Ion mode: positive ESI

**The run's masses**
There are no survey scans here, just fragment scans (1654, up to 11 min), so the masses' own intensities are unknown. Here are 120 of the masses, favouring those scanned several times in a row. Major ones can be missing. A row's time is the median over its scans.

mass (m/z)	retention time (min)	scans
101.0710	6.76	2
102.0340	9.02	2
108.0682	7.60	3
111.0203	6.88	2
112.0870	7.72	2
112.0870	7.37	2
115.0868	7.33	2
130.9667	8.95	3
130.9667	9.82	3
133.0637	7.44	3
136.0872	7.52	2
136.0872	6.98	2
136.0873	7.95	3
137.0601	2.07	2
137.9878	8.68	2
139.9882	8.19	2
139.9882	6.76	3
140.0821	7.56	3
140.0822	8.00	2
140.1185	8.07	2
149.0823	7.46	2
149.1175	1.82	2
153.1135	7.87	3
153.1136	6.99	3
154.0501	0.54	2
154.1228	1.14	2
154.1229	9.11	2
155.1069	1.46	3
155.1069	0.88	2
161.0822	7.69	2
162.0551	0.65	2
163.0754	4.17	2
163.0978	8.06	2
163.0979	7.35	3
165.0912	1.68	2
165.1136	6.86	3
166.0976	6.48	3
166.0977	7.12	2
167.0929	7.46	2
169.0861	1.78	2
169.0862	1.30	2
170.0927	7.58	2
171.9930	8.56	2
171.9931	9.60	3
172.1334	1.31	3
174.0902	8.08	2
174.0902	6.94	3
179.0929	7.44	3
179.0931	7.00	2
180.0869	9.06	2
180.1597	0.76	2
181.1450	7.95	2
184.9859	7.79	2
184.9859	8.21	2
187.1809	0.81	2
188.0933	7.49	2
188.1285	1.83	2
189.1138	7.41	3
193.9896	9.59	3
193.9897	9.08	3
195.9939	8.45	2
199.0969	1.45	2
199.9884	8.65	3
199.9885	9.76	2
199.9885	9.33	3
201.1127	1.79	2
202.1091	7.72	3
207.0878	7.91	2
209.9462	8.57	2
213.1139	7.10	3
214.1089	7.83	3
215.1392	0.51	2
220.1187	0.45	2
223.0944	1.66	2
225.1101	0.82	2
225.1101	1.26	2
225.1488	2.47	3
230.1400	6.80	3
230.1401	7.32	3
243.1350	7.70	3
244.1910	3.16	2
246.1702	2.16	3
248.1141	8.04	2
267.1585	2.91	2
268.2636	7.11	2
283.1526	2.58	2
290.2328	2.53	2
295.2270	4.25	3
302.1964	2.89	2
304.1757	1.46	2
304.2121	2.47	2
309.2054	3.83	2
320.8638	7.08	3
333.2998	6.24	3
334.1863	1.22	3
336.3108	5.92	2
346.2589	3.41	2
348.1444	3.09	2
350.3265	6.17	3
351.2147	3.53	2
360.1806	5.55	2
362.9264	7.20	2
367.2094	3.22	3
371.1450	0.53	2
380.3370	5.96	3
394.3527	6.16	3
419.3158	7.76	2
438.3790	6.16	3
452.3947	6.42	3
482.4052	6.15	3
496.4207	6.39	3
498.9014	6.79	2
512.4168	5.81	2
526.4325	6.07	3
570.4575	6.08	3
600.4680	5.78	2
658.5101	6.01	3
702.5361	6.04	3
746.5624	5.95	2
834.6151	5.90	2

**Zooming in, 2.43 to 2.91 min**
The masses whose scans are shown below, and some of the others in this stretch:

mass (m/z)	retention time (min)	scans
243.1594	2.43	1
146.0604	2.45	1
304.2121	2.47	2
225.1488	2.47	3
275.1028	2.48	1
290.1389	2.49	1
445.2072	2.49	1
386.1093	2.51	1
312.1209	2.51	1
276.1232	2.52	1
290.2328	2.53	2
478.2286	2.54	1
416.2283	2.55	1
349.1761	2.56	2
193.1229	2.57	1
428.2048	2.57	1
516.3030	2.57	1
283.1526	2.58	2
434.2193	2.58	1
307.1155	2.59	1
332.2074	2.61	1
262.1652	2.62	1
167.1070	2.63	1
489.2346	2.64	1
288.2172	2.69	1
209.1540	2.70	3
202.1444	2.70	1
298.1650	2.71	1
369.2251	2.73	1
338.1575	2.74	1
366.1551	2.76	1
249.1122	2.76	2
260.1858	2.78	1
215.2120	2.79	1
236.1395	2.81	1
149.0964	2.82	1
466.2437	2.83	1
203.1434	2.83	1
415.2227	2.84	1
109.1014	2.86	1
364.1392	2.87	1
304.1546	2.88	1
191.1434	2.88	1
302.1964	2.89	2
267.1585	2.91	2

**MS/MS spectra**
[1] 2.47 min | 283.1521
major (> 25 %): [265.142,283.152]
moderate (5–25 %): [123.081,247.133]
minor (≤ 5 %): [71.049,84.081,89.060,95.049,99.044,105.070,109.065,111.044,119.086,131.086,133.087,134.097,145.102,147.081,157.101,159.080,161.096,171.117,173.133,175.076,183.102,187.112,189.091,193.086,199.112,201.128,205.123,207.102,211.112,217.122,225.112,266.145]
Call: Precursor loses H2O to 265.142. Small ions: 173.133 C13H17+, 171.117 C13H15+, 157.101 C12H13+, 145.102 C11H13+, 134.097 C9H12N+, 133.087 C6H13O3+, 131.086 C10H11+, 119.086 C9H11+, 111.044 C6H7O2+, 109.065 C7H9O+, 105.070 C8H9+, 99.044 C5H7O2+, 95.049 C6H7O+, 89.060 C4H9O2+, 84.081 C5H10N+, 71.049 C4H7O+.

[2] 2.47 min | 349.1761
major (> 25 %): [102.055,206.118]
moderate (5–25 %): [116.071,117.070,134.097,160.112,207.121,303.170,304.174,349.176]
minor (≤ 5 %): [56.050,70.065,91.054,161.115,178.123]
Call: [M+H]+ of Enalaprilat (C18H24N2O5); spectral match. C(CC(NC(C)C(=O)N1CCCC1C(=O)O)C(=O)O)c1ccccc1 Ambiguous: CC(NC(CCc1ccccc1)C(=O)O)C(=O)C1CCCN1C(=O)O fits too.
Peak formulas, by exact mass: 91.054 = C7H7+ | 102.055 = C4H8NO2+ | 116.071 = C5H10NO2+ | 117.070 = C9H9+ | 134.097 = C9H12N+ | 160.112 = C11H14N+ | 178.123 = C11H16NO+ | 206.118 = C12H16NO2+ | 303.170 = C17H23N2O3+ | 349.176 = C18H25N2O5+ (precursor)

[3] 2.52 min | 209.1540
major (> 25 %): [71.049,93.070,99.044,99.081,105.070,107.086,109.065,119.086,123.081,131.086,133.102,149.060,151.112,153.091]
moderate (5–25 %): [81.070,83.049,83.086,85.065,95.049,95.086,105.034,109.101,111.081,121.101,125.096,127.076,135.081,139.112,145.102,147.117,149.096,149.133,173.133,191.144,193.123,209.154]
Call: Composition C13H21O2+; not identified further. Estimated probability 1.00.
Peak formulas, by exact mass: 71.049 = C4H7O+ | 81.070 = C6H9+ | 83.049 = C5H7O+ | 83.086 = C6H11+ | 85.065 = C5H9O+ | 93.070 = C7H9+ | 95.049 = C6H7O+ | 95.086 = C7H11+ | 99.044 = C5H7O2+ | 99.081 = C6H11O+ | 105.034 = C7H5O+ | 105.070 = C8H9+ | 107.086 = C8H11+ | 109.065 = C7H9O+ | 109.101 = C8H13+ | 111.081 = C7H11O+ | 119.086 = C9H11+ | 121.101 = C9H13+ | 123.081 = C8H11O+ | 125.096 = C8H13O+ | 127.076 = C7H11O2+ | 131.086 = C10H11+ | 133.102 = C10H13+ | 135.081 = C9H11O+ | 139.112 = C9H15O+ | 145.102 = C11H13+ | 147.117 = C11H15+ | 149.096 = C10H13O+ | 149.133 = C11H17+ | 151.112 = C10H15O+ | 153.091 = C9H13O2+ | 173.133 = C13H17+ | 191.144 = C13H19O+ | 193.123 = C12H17O2+ | 209.154 = C13H21O2+ (precursor)

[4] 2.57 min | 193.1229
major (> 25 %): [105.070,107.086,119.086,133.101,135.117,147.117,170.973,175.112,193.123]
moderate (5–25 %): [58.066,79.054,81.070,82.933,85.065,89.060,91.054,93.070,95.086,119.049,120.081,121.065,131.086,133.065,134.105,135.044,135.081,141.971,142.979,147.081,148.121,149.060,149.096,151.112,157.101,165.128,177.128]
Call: Precursor loses H2O to 175.112, 2 H2O to 157.101, CH2O2 to 147.117, C2H4O2 to 133.101. Candidate ion formulas, none certain: C12H17O2+, score 0.78. If C12H17O2+: fragment formulas: 175.112 C12H15O+, 165.128 C11H17O+, 157.101 C12H13+, 151.112 C10H15O+, 149.096 C10H13O+, 149.060 C9H9O2+, 147.117 C11H15+, 147.081 C10H11O+, 135.117 C10H15+, 135.081 C9H11O+, 135.044 C8H7O2+, 133.101 C10H13+, 133.065 C9H9O+, 131.086 C10H11+, 121.065 C8H9O+, 119.086 C9H11+, 119.049 C8H7O+, 107.086 C8H11+, 105.070 C8H9+, 95.086 C7H11+, 93.070 C7H9+, 91.054 C7H7+, 85.065 C5H9O+, 81.070 C6H9+, 79.054 C6H7+.

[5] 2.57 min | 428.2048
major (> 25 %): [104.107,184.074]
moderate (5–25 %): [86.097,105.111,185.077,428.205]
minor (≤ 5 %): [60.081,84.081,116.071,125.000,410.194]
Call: Probably LPC 9:1;O2, C17H34NO9P, as [M+H]+. Estimated probability 0.78.
Peak formulas, by exact mass: 86.097 = C5H12N+ | 104.107 = C5H14NO+ | 184.074 = C5H15NO4P+ | 428.205 = C17H35NO9P+ (precursor)

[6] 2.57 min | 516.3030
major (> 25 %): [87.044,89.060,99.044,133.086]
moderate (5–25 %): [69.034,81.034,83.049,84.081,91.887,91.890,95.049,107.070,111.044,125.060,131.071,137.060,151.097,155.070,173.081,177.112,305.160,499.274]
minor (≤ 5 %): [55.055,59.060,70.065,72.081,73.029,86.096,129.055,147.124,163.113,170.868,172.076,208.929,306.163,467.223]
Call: Ion formula probably C22H46NO12+. Estimated probability 0.69.
Peak formulas, by exact mass: 69.034 = C4H5O+ | 73.029 = C3H5O2+ | 81.034 = C5H5O+ | 83.049 = C5H7O+ | 87.044 = C4H7O2+ | 89.060 = C4H9O2+ | 95.049 = C6H7O+ | 99.044 = C5H7O2+ | 107.070 = C4H11O3+ | 111.044 = C6H7O2+ | 125.060 = C7H9O2+ | 131.071 = C6H11O3+ | 133.086 = C6H13O3+ | 137.060 = C8H9O2+ | 151.097 = C6H15O4+ | 155.070 = C8H11O3+ | 172.076 = C11H10NO+ | 173.081 = C8H13O4+ | 177.112 = C8H17O4+ | 499.274 = C22H43O12+
Ranked candidates for C22H42O12 [M+NH4]+: OCCOCCOCCOCCOC1COC2C(OCCOCCOCCOCCO)COC12 0.28 | O=C(CCCCC(=O)OCCOCCOCCOCCO)OCCOCCOCCOCCO 0.06 | OCCOCCOCCOCCOCCOC1COC2C(OCCOCCOCCO)COC12 (in silico) 0.03 | something else 0.63

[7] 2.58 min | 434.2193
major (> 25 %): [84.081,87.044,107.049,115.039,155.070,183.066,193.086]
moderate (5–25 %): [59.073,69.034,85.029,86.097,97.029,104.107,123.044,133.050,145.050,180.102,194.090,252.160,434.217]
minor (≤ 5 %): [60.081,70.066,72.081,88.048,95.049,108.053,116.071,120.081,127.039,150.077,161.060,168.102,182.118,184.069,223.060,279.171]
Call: Small ions: 155.070 C8H11O3+, 145.050 C6H9O4+, 133.050 C5H9O4+, 123.044 C7H7O2+, 115.039 C5H7O3+, 107.049 C7H7O+, 104.107 C5H14NO+, 97.029 C5H5O2+, 87.044 C4H7O2+, 86.097 C5H12N+, 85.029 C4H5O2+, 84.081 C5H10N+, 69.034 C4H5O+.

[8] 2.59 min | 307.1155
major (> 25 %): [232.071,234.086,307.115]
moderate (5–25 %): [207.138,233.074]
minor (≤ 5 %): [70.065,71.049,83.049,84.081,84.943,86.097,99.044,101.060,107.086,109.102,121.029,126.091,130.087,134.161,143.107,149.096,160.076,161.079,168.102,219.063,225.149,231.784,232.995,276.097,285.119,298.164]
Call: C14H20NaO6+; most likely C14H20O6 as [M+Na]+. No structure assigned. Estimated probability 0.85.
Peak formulas, by exact mass: 99.044 = C5H7O2+ | 121.029 = C7H5O2+ | 232.071 = C11H13NaO4+• | 234.086 = C11H15NaO4+• | 307.115 = C14H20NaO6+ (precursor)
Ranked candidates for C14H20O6 [M+Na]+: COc1cc(C=CCO)cc(OC)c1OC(CO)CO 0.10 | something else 0.90

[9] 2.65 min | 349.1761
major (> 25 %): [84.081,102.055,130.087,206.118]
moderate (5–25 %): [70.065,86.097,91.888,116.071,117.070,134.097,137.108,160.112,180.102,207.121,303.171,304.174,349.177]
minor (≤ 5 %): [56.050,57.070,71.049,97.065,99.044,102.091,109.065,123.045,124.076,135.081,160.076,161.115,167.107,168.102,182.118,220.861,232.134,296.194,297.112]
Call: Level 3: C18H24N2O5 | [M+H]+ | Enalaprilat or isomer | CC(NC(CCc1ccccc1)C(=O)O)C(=O)N1CCCC1C(=O)O Ambiguous: CC(NC(CCc1ccccc1)C(=O)O)C(=O)C1CCCN1C(=O)O fits too. Compound class: Organic acids and derivatives > Carboxylic acids and derivatives.
Peak formulas, by exact mass: 102.055 = C4H8NO2+ | 116.071 = C5H10NO2+ | 117.070 = C9H9+ | 134.097 = C9H12N+ | 160.112 = C11H14N+ | 206.118 = C12H16NO2+ | 232.134 = C14H18NO2+ | 303.171 = C17H23N2O3+ | 349.177 = C18H25N2O5+ (precursor)

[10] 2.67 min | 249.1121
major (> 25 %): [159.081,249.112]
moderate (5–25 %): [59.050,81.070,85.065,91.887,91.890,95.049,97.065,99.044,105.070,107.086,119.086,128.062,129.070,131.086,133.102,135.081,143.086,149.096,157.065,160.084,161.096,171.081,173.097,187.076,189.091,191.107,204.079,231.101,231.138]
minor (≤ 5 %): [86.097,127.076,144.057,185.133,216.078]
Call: Formula only (level 4): ion C14H17O4+; adduct uncertain.
Peak formulas, by exact mass: 59.050 = C3H7O+ | 81.070 = C6H9+ | 85.065 = C5H9O+ | 95.049 = C6H7O+ | 97.065 = C6H9O+ | 99.044 = C5H7O2+ | 105.070 = C8H9+ | 107.086 = C8H11+ | 119.086 = C9H11+ | 127.076 = C7H11O2+ | 128.062 = C10H8+• | 129.070 = C10H9+ | 131.086 = C10H11+ | 133.102 = C10H13+ | 135.081 = C9H11O+ | 143.086 = C11H11+ | 144.057 = C10H8O+• | 149.096 = C10H13O+ | 157.065 = C11H9O+ | 159.081 = C11H11O+ | 161.096 = C11H13O+ | 171.081 = C12H11O+ | 173.097 = C12H13O+ | 187.076 = C12H11O2+ | 189.091 = C12H13O2+ | 191.107 = C12H15O2+ | 204.079 = C12H12O3+• | 216.078 = C13H12O3+• | 231.101 = C14H15O3+ | 249.112 = C14H17O4+ (precursor)

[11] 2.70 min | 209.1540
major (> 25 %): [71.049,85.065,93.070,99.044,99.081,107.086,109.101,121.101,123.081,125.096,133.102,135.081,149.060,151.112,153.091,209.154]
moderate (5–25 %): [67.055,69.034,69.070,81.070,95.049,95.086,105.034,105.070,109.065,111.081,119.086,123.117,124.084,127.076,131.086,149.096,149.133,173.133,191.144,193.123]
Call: Composition C13H21O2+; not identified further. Estimated probability 1.00.
Peak formulas, by exact mass: 67.055 = C5H7+ | 69.034 = C4H5O+ | 69.070 = C5H9+ | 71.049 = C4H7O+ | 81.070 = C6H9+ | 85.065 = C5H9O+ | 93.070 = C7H9+ | 95.049 = C6H7O+ | 95.086 = C7H11+ | 99.044 = C5H7O2+ | 99.081 = C6H11O+ | 105.034 = C7H5O+ | 105.070 = C8H9+ | 107.086 = C8H11+ | 109.065 = C7H9O+ | 109.101 = C8H13+ | 111.081 = C7H11O+ | 119.086 = C9H11+ | 121.101 = C9H13+ | 123.081 = C8H11O+ | 123.117 = C9H15+ | 125.096 = C8H13O+ | 127.076 = C7H11O2+ | 131.086 = C10H11+ | 133.102 = C10H13+ | 135.081 = C9H11O+ | 149.096 = C10H13O+ | 149.133 = C11H17+ | 151.112 = C10H15O+ | 153.091 = C9H13O2+ | 173.133 = C13H17+ | 191.144 = C13H19O+ | 193.123 = C12H17O2+ | 209.154 = C13H21O2+ (precursor)

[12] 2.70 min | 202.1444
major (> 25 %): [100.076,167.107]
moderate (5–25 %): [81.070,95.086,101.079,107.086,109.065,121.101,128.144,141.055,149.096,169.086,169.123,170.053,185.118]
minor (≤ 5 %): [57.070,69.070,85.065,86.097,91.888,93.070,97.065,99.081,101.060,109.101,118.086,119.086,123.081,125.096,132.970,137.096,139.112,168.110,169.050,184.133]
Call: Composition C10H20NO3+; not identified further. Estimated probability 0.99.
Peak formulas, by exact mass: 81.070 = C6H9+ | 95.086 = C7H11+ | 107.086 = C8H11+ | 109.065 = C7H9O+ | 119.086 = C9H11+ | 121.101 = C9H13+ | 125.096 = C8H13O+ | 137.096 = C9H13O+ | 149.096 = C10H13O+ | 167.107 = C10H15O2+ | 185.118 = C10H17O3+

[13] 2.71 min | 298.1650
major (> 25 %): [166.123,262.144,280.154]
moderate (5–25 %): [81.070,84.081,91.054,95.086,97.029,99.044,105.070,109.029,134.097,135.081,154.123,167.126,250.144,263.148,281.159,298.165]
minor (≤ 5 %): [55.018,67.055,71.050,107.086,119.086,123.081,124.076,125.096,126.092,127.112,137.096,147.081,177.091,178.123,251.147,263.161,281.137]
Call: Composition C15H24NO5+; not identified further. Estimated probability 0.95.
Peak formulas, by exact mass: 81.070 = C6H9+ | 84.081 = C5H10N+ | 91.054 = C7H7+ | 95.086 = C7H11+ | 97.029 = C5H5O2+ | 99.044 = C5H7O2+ | 105.070 = C8H9+ | 107.086 = C8H11+ | 109.029 = C6H5O2+ | 119.086 = C9H11+ | 123.081 = C8H11O+ | 124.076 = C7H10NO+ | 126.092 = C7H12NO+ | 134.097 = C9H12N+ | 135.081 = C9H11O+ | 137.096 = C9H13O+ | 154.123 = C9H16NO+ | 166.123 = C10H16NO+ | 250.144 = C14H20NO3+ | 262.144 = C15H20NO3+ | 280.154 = C15H22NO4+ | 298.165 = C15H24NO5+ (precursor)

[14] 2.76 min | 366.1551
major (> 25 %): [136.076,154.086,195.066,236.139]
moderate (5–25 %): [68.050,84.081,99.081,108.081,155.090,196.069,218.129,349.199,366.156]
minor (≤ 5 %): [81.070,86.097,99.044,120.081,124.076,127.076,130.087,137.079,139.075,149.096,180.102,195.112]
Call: C18H24NO7+; most likely C18H23NO7 as [M+H]+. No structure assigned. Estimated probability 0.90.
Peak formulas, by exact mass: 68.050 = C4H6N+ | 84.081 = C5H10N+ | 99.081 = C6H11O+ | 108.081 = C7H10N+ | 136.076 = C8H10NO+ | 154.086 = C8H12NO2+ | 195.066 = C10H11O4+ | 366.156 = C18H24NO7+ (precursor)

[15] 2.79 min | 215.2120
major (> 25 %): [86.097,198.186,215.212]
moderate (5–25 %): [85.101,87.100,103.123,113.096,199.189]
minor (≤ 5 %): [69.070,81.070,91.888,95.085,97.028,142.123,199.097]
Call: C12H27N2O+; most likely C12H26N2O as [M+H]+. No structure assigned. Estimated probability 0.98.
Peak formulas, by exact mass: 85.101 = C6H13+ | 86.097 = C5H12N+ | 103.123 = C5H15N2+ | 113.096 = C7H13O+ | 198.186 = C12H24NO+ | 215.212 = C12H27N2O+ (precursor)

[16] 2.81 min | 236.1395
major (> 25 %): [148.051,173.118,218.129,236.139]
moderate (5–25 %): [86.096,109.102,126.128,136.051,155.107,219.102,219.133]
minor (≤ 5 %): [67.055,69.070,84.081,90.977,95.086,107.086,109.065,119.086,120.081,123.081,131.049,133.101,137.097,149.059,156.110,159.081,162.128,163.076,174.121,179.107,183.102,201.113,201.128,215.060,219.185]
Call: [M+H]+ of C12H17N3O2, probably 3,N4-Hydroxy-epoxyoctenal-cytosine, CCCCCC(O)c1cnc2cc[nH]c(=O)n12. Estimated probability 0.84.
Peak formulas, by exact mass: 67.055 = C5H7+ | 69.070 = C5H9+ | 84.081 = C5H10N+ | 86.096 = C5H12N+ | 107.086 = C8H11+ | 109.065 = C7H9O+ | 109.102 = C8H13+ | 119.086 = C9H11+ | 120.081 = C8H10N+ | 123.081 = C8H11O+ | 126.128 = C8H16N+ | 131.049 = C9H7O+ | 133.101 = C10H13+ | 136.051 = C6H6N3O+ | 137.097 = C9H13O+ | 148.051 = C7H6N3O+ | 149.059 = C9H9O2+ | 155.107 = C9H15O2+ | 159.081 = C11H11O+ | 162.128 = C11H16N+ | 163.076 = C10H11O2+ | 179.107 = C11H15O2+ | 218.129 = C12H16N3O+ | 236.139 = C12H18N3O2+ (precursor)
Ranked candidates for C12H17N3O2 [M+H]+: 3,N4-Hydroxy-epoxyoctenal-cytosine, CCCCCC(O)c1cnc2cc[nH]c(=O)n12 0.84 | CCC(O)CCCc1c[nH]c2c(=O)[nH]cnc12 0.04 | something else 0.12

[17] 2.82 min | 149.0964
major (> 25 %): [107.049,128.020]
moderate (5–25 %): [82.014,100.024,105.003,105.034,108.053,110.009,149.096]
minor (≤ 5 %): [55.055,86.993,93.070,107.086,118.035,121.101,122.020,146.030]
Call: Composition C10H13O+; not identified further. Estimated probability 1.00.
Peak formulas, by exact mass: 93.070 = C7H9+ | 105.034 = C7H5O+ | 107.049 = C7H7O+ | 107.086 = C8H11+ | 149.096 = C10H13O+ (precursor)

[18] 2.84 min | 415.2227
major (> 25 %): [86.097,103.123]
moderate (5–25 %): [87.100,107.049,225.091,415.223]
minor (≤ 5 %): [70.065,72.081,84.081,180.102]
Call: Candidate ion formulas, none certain: C23H31N2O5+, score 0.65. The first would be C23H30N2O5 as [M+H]+. If C23H31N2O5+: assigned product ions: 225.091 C15H13O2+, 107.049 C7H7O+, 103.123 C5H15N2+, 86.097 C5H12N+.

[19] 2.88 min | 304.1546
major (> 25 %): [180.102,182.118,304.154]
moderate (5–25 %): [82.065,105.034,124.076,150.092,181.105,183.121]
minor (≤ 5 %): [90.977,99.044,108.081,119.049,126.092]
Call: Formula C17H21NO4, ion [M+H]+. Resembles Cocaine (COC(=O)C1C(OC(=O)c2ccccc2)CC2CCC1N2C) but not peak for peak; possibly an isomer. Compound class: Benzenoids > Benzene and substituted derivatives.
Peak formulas, by exact mass: 82.065 = C5H8N+ | 105.034 = C7H5O+ | 108.081 = C7H10N+ | 119.049 = C8H7O+ | 150.092 = C9H12NO+ | 182.118 = C10H16NO2+ | 304.154 = C17H22NO4+ (precursor)

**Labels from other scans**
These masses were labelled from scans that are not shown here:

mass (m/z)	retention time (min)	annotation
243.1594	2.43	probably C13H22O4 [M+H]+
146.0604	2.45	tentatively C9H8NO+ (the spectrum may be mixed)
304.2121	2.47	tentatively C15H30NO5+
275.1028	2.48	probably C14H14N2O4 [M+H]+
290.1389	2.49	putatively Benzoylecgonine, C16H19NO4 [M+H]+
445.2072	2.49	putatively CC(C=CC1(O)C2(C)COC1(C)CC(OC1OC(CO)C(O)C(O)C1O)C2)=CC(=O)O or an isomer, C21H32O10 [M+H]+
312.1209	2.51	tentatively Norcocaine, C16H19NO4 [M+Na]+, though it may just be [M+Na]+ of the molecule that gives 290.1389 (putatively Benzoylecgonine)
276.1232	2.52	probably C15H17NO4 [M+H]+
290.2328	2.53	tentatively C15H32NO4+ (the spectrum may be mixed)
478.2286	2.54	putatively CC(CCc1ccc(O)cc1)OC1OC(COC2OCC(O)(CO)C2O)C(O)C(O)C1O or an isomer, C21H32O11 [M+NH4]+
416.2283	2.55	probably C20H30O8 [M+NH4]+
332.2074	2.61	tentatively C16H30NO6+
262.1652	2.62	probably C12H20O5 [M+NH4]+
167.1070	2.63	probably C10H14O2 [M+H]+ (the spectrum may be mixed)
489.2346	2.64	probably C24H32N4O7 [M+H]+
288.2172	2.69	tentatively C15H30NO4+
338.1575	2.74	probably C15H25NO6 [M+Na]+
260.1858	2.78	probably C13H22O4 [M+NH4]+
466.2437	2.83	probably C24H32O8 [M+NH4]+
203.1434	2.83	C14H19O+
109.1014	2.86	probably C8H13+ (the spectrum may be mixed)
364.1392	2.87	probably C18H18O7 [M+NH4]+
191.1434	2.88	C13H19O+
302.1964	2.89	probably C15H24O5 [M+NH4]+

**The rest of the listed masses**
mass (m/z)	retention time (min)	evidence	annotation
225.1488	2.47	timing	probably [M+H-H2O]+ of the molecule that gives 243.1594 (C13H22O4)
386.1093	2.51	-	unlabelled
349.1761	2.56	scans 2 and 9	putatively Enalaprilat or an isomer, C18H24N2O5 [M+H]+
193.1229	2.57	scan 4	unlabelled
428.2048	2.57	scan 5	likely LPC 9:1;O2, C17H34NO9P [M+H]+
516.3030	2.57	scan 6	tentatively C22H46NO12+
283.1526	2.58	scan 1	unlabelled
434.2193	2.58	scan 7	unlabelled
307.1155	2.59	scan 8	probably C14H20O6 [M+Na]+
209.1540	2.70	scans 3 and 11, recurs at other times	C13H21O2+ (perhaps background, or a peak's tail)
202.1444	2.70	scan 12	C10H20NO3+
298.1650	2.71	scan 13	C15H24NO5+
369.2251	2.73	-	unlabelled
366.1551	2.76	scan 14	probably C18H23NO7 [M+H]+
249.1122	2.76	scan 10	C14H17O4+
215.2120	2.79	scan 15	probably C12H26N2O [M+H]+
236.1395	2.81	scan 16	likely 3,N4-Hydroxy-epoxyoctenal-cytosine, C12H17N3O2 [M+H]+
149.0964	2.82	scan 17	C10H13O+
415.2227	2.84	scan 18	unlabelled
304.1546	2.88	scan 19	tentatively Cocaine or an isomer, C17H21NO4 [M+H]+
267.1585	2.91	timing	probably [M+H-H2O]+ of the molecule that gives 302.1964 (C15H24O5)

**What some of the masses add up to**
- At 2.43 min, 2 masses probably come from one molecule, C13H22O4: 243.1594 [M+H]+ and 225.1488 [M+H-H2O]+.
- At 2.89 min, 2 masses probably come from one molecule, C15H24O5: 302.1964 [M+NH4]+ and 267.1585 [M+H-H2O]+.